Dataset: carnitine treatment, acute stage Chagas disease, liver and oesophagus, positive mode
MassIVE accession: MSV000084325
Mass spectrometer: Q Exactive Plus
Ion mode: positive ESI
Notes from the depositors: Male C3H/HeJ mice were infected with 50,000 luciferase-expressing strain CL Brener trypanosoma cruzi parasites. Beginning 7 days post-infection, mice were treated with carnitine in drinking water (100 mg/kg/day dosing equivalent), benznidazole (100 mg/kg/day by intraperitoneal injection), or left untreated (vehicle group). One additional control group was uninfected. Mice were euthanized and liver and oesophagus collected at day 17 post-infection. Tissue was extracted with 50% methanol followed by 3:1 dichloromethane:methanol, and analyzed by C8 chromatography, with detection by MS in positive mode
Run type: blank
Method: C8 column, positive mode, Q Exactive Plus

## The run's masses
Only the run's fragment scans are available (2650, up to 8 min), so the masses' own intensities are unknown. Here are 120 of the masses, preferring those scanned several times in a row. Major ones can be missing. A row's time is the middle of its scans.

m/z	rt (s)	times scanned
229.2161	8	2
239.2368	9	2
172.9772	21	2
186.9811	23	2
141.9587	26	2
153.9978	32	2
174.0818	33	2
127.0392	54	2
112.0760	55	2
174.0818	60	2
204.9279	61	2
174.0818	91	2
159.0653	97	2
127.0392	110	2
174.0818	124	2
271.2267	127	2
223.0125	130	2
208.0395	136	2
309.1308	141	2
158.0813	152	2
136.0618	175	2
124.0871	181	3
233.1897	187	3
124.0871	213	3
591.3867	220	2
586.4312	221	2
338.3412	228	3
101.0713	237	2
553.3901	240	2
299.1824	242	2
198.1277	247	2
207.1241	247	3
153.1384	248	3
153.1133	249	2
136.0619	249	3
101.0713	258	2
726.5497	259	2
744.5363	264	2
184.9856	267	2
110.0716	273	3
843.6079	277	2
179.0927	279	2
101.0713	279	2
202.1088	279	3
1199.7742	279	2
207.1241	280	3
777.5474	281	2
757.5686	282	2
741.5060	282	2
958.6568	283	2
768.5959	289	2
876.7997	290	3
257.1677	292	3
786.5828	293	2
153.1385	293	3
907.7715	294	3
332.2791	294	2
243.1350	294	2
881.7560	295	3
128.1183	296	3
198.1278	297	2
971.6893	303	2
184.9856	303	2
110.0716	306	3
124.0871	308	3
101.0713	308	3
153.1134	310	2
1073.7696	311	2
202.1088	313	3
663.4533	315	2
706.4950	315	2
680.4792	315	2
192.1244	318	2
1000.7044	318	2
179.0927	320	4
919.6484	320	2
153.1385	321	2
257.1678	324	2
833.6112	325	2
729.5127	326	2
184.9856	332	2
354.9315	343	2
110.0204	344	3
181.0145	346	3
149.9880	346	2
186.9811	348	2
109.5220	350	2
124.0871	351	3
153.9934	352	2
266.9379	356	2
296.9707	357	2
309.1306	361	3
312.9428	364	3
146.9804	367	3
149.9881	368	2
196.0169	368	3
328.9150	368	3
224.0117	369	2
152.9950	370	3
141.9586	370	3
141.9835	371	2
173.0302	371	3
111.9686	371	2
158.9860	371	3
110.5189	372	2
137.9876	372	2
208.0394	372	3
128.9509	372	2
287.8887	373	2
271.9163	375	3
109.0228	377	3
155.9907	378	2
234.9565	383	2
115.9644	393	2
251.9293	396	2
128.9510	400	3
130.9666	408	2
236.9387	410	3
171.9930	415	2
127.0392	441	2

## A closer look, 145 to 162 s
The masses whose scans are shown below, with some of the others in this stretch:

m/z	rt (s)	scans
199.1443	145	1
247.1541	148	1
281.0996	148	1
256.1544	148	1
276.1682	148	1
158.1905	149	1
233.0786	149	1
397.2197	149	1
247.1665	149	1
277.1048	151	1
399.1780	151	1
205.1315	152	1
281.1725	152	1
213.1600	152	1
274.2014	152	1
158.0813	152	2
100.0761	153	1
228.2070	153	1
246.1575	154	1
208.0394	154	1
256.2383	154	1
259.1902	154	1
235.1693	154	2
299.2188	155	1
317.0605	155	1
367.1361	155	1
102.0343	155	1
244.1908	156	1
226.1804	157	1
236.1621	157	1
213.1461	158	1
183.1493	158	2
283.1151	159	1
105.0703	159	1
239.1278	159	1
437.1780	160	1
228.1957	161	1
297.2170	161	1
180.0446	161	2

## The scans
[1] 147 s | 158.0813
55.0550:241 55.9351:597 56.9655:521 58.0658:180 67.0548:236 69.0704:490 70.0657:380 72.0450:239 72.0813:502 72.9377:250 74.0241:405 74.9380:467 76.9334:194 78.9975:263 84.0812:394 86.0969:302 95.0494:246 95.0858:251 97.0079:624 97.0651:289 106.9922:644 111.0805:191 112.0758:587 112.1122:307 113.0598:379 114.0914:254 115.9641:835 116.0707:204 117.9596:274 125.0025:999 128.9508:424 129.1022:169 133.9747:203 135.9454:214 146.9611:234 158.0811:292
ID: Likely formula C7H11NO3 ([M+H]+, ion C7H12NO3+).

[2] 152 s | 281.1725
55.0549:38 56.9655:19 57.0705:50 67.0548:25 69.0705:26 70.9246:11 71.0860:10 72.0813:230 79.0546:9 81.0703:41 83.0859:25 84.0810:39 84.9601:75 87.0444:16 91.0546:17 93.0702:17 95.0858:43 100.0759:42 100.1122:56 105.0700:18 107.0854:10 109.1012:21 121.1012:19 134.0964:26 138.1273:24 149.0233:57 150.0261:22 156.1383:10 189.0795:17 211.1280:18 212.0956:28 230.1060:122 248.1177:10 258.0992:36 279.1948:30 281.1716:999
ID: Low-mass fragments fit 138.1273 C9H16N+, 134.0964 C9H12N+, 109.1012 C8H13+, 100.1122 C6H14N+, 100.0759 C5H10NO+, 95.0858 C7H11+, 87.0444 C4H7O2+, 84.0810 C5H10N+, 83.0859 C6H11+, 81.0703 C6H9+, 72.0813 C4H10N+, 69.0705 C5H9+, 67.0548 C5H7+, 57.0705 C4H9+, 55.0549 C4H7+. Possible markers: 84.0810 (lysine or pipecolate immonium). No confident formula. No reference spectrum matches.

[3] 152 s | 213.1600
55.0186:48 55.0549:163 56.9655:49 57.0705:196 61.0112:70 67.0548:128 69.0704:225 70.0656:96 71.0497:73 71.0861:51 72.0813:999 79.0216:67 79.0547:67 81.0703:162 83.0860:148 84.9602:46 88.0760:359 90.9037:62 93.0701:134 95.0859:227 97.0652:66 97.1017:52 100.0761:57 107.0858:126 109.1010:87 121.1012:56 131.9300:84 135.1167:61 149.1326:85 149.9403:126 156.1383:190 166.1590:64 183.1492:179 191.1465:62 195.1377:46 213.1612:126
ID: Best ion formula, uncertain: C11H21N2O2+.
Peak formulas, by exact mass:
m/z 55.0186 C3H3O+
m/z 55.0549 C4H7+
m/z 57.0705 C4H9+
m/z 67.0548 C5H7+
m/z 69.0704 C5H9+
m/z 70.0656 C4H8N+
m/z 71.0497 C4H7O+
m/z 71.0861 C5H11+
m/z 72.0813 C4H10N+
m/z 79.0547 C6H7+
m/z 81.0703 C6H9+
m/z 83.0860 C6H11+
m/z 88.0760 C4H10NO+
m/z 93.0701 C7H9+
m/z 95.0859 C7H11+
m/z 97.0652 C6H9O+
m/z 97.1017 C7H13+
m/z 100.0761 C5H10NO+
m/z 107.0858 C8H11+
m/z 109.1010 C8H13+
m/z 121.1012 C9H13+ (loss of C2H8N2O2)
m/z 135.1167 C10H15+ (loss of CH6N2O2)
m/z 156.1383 C9H18NO+ (loss of C2H3NO)
m/z 183.1492 C10H19N2O+ (loss of CH2O)
m/z 213.1612 C11H21N2O2+ (precursor)

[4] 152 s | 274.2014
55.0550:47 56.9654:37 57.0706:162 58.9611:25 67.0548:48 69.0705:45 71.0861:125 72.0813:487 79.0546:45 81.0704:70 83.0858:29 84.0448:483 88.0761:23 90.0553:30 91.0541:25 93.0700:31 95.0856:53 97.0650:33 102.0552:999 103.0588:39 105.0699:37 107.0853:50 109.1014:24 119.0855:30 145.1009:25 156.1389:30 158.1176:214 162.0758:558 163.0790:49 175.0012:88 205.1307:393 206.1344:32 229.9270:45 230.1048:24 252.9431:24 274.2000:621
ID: Likely formula C14H27NO4 ([M+H]+, ion C14H28NO4+).
Peak formulas, by exact mass:
m/z 55.0550 C4H7+
m/z 57.0706 C4H9+
m/z 67.0548 C5H7+
m/z 69.0705 C5H9+
m/z 71.0861 C5H11+
m/z 72.0813 C4H10N+
m/z 79.0546 C6H7+
m/z 81.0704 C6H9+
m/z 84.0448 C4H6NO+
m/z 95.0856 C7H11+
m/z 102.0552 C4H8NO2+
m/z 107.0853 C8H11+
m/z 158.1176 C8H16NO2+
m/z 162.0758 C6H12NO4+
m/z 274.2000 C14H28NO4+ (precursor)
Ranked candidates for C14H27NO4 [M+H]+:
8% CCCCCC(CC)NC(C(=O)O)C(C)OC(C)=O
5% CCCCCC(CC)NC(CCCC(=O)O)C(=O)O
87% something else

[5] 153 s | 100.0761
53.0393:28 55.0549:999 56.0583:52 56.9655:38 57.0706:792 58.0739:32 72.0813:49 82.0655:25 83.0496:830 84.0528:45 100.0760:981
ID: Composition C5H10NO+; not identified further.
Peak formulas, by exact mass:
m/z 55.0549 C4H7+ (loss of CH3NO)
m/z 57.0706 C4H9+ (loss of HNCO)
m/z 72.0813 C4H10N+ (loss of CO)
m/z 83.0496 C5H7O+ (loss of NH3)
m/z 100.0760 C5H10NO+ (precursor)

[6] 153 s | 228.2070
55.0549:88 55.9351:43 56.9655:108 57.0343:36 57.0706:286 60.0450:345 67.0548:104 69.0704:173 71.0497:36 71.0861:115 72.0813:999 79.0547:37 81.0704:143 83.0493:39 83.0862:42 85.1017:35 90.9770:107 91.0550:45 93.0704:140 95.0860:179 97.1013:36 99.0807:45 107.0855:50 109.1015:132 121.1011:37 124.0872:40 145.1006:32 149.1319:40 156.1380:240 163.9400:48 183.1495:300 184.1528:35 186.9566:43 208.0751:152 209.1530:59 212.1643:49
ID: Best ion formula, uncertain: C12H26N3O+. This spectrum alone may not be enough to confirm it.
Peak formulas, by exact mass:
m/z 55.0549 C4H7+
m/z 57.0706 C4H9+
m/z 60.0450 C2H6NO+
m/z 67.0548 C5H7+
m/z 69.0704 C5H9+
m/z 71.0861 C5H11+
m/z 72.0813 C4H10N+
m/z 81.0704 C6H9+
m/z 83.0862 C6H11+
m/z 91.0550 C7H7+
m/z 93.0704 C7H9+
m/z 95.0860 C7H11+
m/z 99.0807 C6H11O+
m/z 107.0855 C8H11+
m/z 109.1015 C8H13+
m/z 149.1319 C11H17+
m/z 156.1380 C9H18NO+ (loss of C3H8N2)
m/z 183.1495 C10H19N2O+ (loss of C2H7N)

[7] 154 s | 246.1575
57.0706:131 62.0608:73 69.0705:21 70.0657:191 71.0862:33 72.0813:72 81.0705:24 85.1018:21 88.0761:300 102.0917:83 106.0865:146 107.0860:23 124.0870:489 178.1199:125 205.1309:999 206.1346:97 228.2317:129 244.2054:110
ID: Composition C12H21N3NaO+; not identified further. This ion alone may not settle the call.
Peak formulas, by exact mass:
m/z 57.0706 C4H9+
m/z 62.0608 C2H8NO+
m/z 70.0657 C4H8N+
m/z 72.0813 C4H10N+
m/z 88.0761 C4H10NO+
m/z 102.0917 C5H12NO+
m/z 124.0870 C6H10N3+
m/z 178.1199 C9H17NNaO+ (loss of C3H4N2)
m/z 205.1309 C10H18N2NaO+ (loss of C2H3N)

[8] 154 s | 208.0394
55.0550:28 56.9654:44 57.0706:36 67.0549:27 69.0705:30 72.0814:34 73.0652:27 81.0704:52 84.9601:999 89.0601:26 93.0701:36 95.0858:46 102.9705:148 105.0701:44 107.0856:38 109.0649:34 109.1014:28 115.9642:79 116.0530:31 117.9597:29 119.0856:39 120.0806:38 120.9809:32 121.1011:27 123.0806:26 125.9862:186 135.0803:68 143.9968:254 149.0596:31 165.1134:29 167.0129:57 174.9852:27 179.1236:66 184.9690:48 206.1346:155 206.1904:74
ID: Likely inorganic or metal-containing ion. A better scan would help confirm this.

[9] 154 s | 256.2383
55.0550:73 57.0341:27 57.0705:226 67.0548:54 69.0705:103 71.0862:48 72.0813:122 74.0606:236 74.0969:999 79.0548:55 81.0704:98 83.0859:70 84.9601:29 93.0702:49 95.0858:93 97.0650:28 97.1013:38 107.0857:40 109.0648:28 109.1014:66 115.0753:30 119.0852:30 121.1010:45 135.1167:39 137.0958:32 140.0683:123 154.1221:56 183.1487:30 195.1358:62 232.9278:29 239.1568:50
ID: Low-mass fragments fit 109.1014 C8H13+, 95.0858 C7H11+, 83.0859 C6H11+, 81.0704 C6H9+, 74.0969 C4H12N+, 74.0606 C3H8NO+, 72.0813 C4H10N+, 69.0705 C5H9+, 67.0548 C5H7+, 57.0705 C4H9+, 55.0550 C4H7+. Ranked ion formulas (unconfirmed): C14H30N3O+, score 0.39. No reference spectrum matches.

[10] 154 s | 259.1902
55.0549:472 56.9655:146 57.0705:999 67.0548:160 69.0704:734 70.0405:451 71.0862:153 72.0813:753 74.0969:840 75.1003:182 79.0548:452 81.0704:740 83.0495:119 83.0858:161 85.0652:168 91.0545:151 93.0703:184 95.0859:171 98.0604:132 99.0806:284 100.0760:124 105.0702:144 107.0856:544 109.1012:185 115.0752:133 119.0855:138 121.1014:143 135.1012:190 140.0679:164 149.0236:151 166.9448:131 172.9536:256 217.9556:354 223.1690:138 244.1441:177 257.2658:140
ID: Best ion formula, uncertain: C14H27O4+.
Peak formulas, by exact mass:
m/z 55.0549 C4H7+
m/z 57.0705 C4H9+
m/z 67.0548 C5H7+
m/z 69.0704 C5H9+
m/z 71.0862 C5H11+
m/z 79.0548 C6H7+
m/z 81.0704 C6H9+
m/z 83.0495 C5H7O+
m/z 83.0858 C6H11+
m/z 85.0652 C5H9O+
m/z 91.0545 C7H7+
m/z 93.0703 C7H9+
m/z 95.0859 C7H11+
m/z 99.0806 C6H11O+
m/z 105.0702 C8H9+
m/z 107.0856 C8H11+
m/z 109.1012 C8H13+
m/z 115.0752 C6H11O2+
m/z 119.0855 C9H11+
m/z 121.1014 C9H13+
m/z 135.1012 C6H15O3+
m/z 223.1690 C14H23O2+ (loss of 2 H2O)

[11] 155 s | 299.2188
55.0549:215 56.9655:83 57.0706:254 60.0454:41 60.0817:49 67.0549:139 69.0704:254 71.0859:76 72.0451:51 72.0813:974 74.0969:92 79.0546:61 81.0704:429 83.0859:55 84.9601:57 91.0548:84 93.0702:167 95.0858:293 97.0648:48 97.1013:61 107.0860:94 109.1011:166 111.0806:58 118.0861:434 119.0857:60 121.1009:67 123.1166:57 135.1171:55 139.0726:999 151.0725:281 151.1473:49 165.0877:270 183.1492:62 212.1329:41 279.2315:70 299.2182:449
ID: Likely formula C13H26N6O2 ([M+H]+, ion C13H27N6O2+). A better scan would help confirm this.
Peak formulas, by exact mass:
m/z 55.0549 C4H7+
m/z 57.0706 C4H9+
m/z 60.0454 C2H6NO+
m/z 60.0817 C3H10N+
m/z 67.0549 C5H7+
m/z 69.0704 C5H9+
m/z 71.0859 C5H11+
m/z 72.0451 C3H6NO+
m/z 72.0813 C4H10N+
m/z 74.0969 C4H12N+
m/z 79.0546 C6H7+
m/z 81.0704 C6H9+
m/z 83.0859 C6H11+
m/z 91.0548 C7H7+
m/z 93.0702 C7H9+
m/z 95.0858 C7H11+
m/z 97.0648 C6H9O+
m/z 97.1013 C7H13+
m/z 107.0860 C8H11+
m/z 109.1011 C8H13+
m/z 111.0806 C7H11O+
m/z 118.0861 C5H12NO2+
m/z 119.0857 C9H11+
m/z 121.1009 C9H13+
m/z 123.1166 C9H15+
m/z 183.1492 C10H19N2O+
m/z 299.2182 C13H27N6O2+ (precursor)
Ranked candidates for C13H26N6O2 [M+H]+:
38% 2-N,4-N-bis(butoxymethyl)-1,3,5-triazine-2,4,6-triamine, CCCCOCNc1nc(N)nc(NCOCCCC)n1
20% 2-N,2-N-bis(butoxymethyl)-1,3,5-triazine-2,4,6-triamine, CCCCOCN(COCCCC)c1nc(N)nc(N)n1
42% something else

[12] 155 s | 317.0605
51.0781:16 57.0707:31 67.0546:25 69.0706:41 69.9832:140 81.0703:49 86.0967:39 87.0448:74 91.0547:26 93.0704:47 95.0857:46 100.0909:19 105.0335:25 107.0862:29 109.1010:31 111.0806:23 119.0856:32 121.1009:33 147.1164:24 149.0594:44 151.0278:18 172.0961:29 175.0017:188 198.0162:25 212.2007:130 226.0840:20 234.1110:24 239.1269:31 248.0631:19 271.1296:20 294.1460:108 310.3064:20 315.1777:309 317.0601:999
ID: Low-mass fragments fit 119.0856 C9H11+, 111.0806 C7H11O+, 109.1010 C8H13+, 107.0862 C8H11+, 95.0857 C7H11+, 93.0704 C7H9+, 91.0547 C7H7+, 87.0448 C4H7O2+, 86.0967 C5H12N+, 81.0703 C6H9+, 69.0706 C5H9+, 67.0546 C5H7+, 57.0707 C4H9+. No confident formula. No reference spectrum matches.

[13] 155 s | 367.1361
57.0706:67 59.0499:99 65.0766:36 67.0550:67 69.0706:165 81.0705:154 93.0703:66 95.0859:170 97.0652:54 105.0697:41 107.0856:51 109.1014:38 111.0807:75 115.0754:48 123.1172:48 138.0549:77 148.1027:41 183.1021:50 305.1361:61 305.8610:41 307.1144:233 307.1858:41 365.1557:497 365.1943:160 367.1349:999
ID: Best ion formula, uncertain: C16H24NaO8+.
Peak formulas, by exact mass:
m/z 57.0706 C4H9+
m/z 59.0499 C3H7O+
m/z 67.0550 C5H7+
m/z 69.0706 C5H9+
m/z 81.0705 C6H9+
m/z 93.0703 C7H9+
m/z 95.0859 C7H11+
m/z 97.0652 C6H9O+
m/z 105.0697 C8H9+
m/z 107.0856 C8H11+
m/z 109.1014 C8H13+
m/z 111.0807 C7H11O+
m/z 115.0754 C6H11O2+
m/z 123.1172 C9H15+
m/z 183.1021 C10H15O3+
m/z 305.1361 C15H22NaO5+ (loss of CH2O3)
m/z 307.1144 C14H20NaO6+ (loss of C2H4O2)
m/z 367.1349 C16H24NaO8+ (precursor)

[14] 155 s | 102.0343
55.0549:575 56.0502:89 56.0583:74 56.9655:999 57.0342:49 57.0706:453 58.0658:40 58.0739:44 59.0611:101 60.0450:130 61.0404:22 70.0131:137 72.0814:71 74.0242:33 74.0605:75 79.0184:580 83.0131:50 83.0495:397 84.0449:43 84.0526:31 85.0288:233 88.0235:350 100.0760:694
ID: No confident formula. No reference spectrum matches.

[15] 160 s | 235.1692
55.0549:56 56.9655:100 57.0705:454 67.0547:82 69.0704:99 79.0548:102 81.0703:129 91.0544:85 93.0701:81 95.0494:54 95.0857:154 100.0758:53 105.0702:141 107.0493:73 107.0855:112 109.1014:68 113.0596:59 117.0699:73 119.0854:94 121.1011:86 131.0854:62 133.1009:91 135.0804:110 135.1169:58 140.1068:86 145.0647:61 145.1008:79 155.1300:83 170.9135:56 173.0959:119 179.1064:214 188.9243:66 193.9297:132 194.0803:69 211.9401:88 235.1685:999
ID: Likely formula C15H22O2 ([M+H]+, ion C15H23O2+).
Peak formulas, by exact mass:
m/z 55.0549 C4H7+
m/z 57.0705 C4H9+
m/z 67.0547 C5H7+
m/z 69.0704 C5H9+
m/z 79.0548 C6H7+
m/z 81.0703 C6H9+
m/z 91.0544 C7H7+
m/z 93.0701 C7H9+
m/z 95.0494 C6H7O+
m/z 95.0857 C7H11+
m/z 105.0702 C8H9+
m/z 107.0493 C7H7O+
m/z 107.0855 C8H11+
m/z 109.1014 C8H13+
m/z 113.0596 C6H9O2+
m/z 117.0699 C9H9+
m/z 119.0854 C9H11+
m/z 121.1011 C9H13+
m/z 131.0854 C10H11+
m/z 133.1009 C10H13+
m/z 135.0804 C9H11O+
m/z 135.1169 C10H15+
m/z 145.1008 C11H13+ (loss of C4H10O2)
m/z 173.0959 C12H13O+
m/z 179.1064 C11H15O2+ (loss of C4H8)
m/z 235.1685 C15H23O2+ (precursor)
Ranked candidates for C15H22O2 [M+H]+:
14% 3,5-Ditert-butyl-4-hydroxybenzaldehyde, CC(C)(C)c1cc(C=O)cc(C(C)(C)C)c1O
4% 3,5-Di-tert-butylsalicylaldehyde, CC(C)(C)c1cc(C=O)c(O)c(C(C)(C)C)c1
82% something else

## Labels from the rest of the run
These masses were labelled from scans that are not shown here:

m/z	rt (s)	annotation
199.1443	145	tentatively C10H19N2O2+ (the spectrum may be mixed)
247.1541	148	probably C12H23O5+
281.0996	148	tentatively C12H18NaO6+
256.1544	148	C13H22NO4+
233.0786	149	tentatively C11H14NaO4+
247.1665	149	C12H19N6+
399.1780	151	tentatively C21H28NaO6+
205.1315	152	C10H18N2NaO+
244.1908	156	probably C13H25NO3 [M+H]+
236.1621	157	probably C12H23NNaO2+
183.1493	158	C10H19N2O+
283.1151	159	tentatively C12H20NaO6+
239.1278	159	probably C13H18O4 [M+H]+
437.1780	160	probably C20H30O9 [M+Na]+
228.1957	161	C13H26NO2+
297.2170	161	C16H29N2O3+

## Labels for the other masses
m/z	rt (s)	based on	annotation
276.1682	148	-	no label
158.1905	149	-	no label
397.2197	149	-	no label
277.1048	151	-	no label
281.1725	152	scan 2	no label
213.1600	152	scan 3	tentatively C11H21N2O2+
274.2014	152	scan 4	probably C14H27NO4 [M+H]+
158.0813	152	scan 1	probably C7H11NO3 [M+H]+
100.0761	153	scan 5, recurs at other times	C5H10NO+ (perhaps background, or a peak's tail)
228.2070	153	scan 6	tentatively C12H26N3O+
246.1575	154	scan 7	probably C12H21N3NaO+
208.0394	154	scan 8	probably an inorganic or metal-containing ion
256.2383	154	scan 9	no label
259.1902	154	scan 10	tentatively C14H27O4+
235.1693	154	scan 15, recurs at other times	probably C15H22O2 [M+H]+ (perhaps background, or a peak's tail)
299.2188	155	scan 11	probably C13H26N6O2 [M+H]+
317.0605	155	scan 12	no label
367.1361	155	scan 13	tentatively C16H24NaO8+
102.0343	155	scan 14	no label
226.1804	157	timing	probably [M+H-H2O]+ of the molecule that gives 244.1908 (C13H25NO3)
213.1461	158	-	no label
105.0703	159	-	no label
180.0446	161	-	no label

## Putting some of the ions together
- At 156 s, 2 masses probably come from one molecule, C13H25NO3: 244.1908 [M+H]+ and 226.1804 [M+H-H2O]+.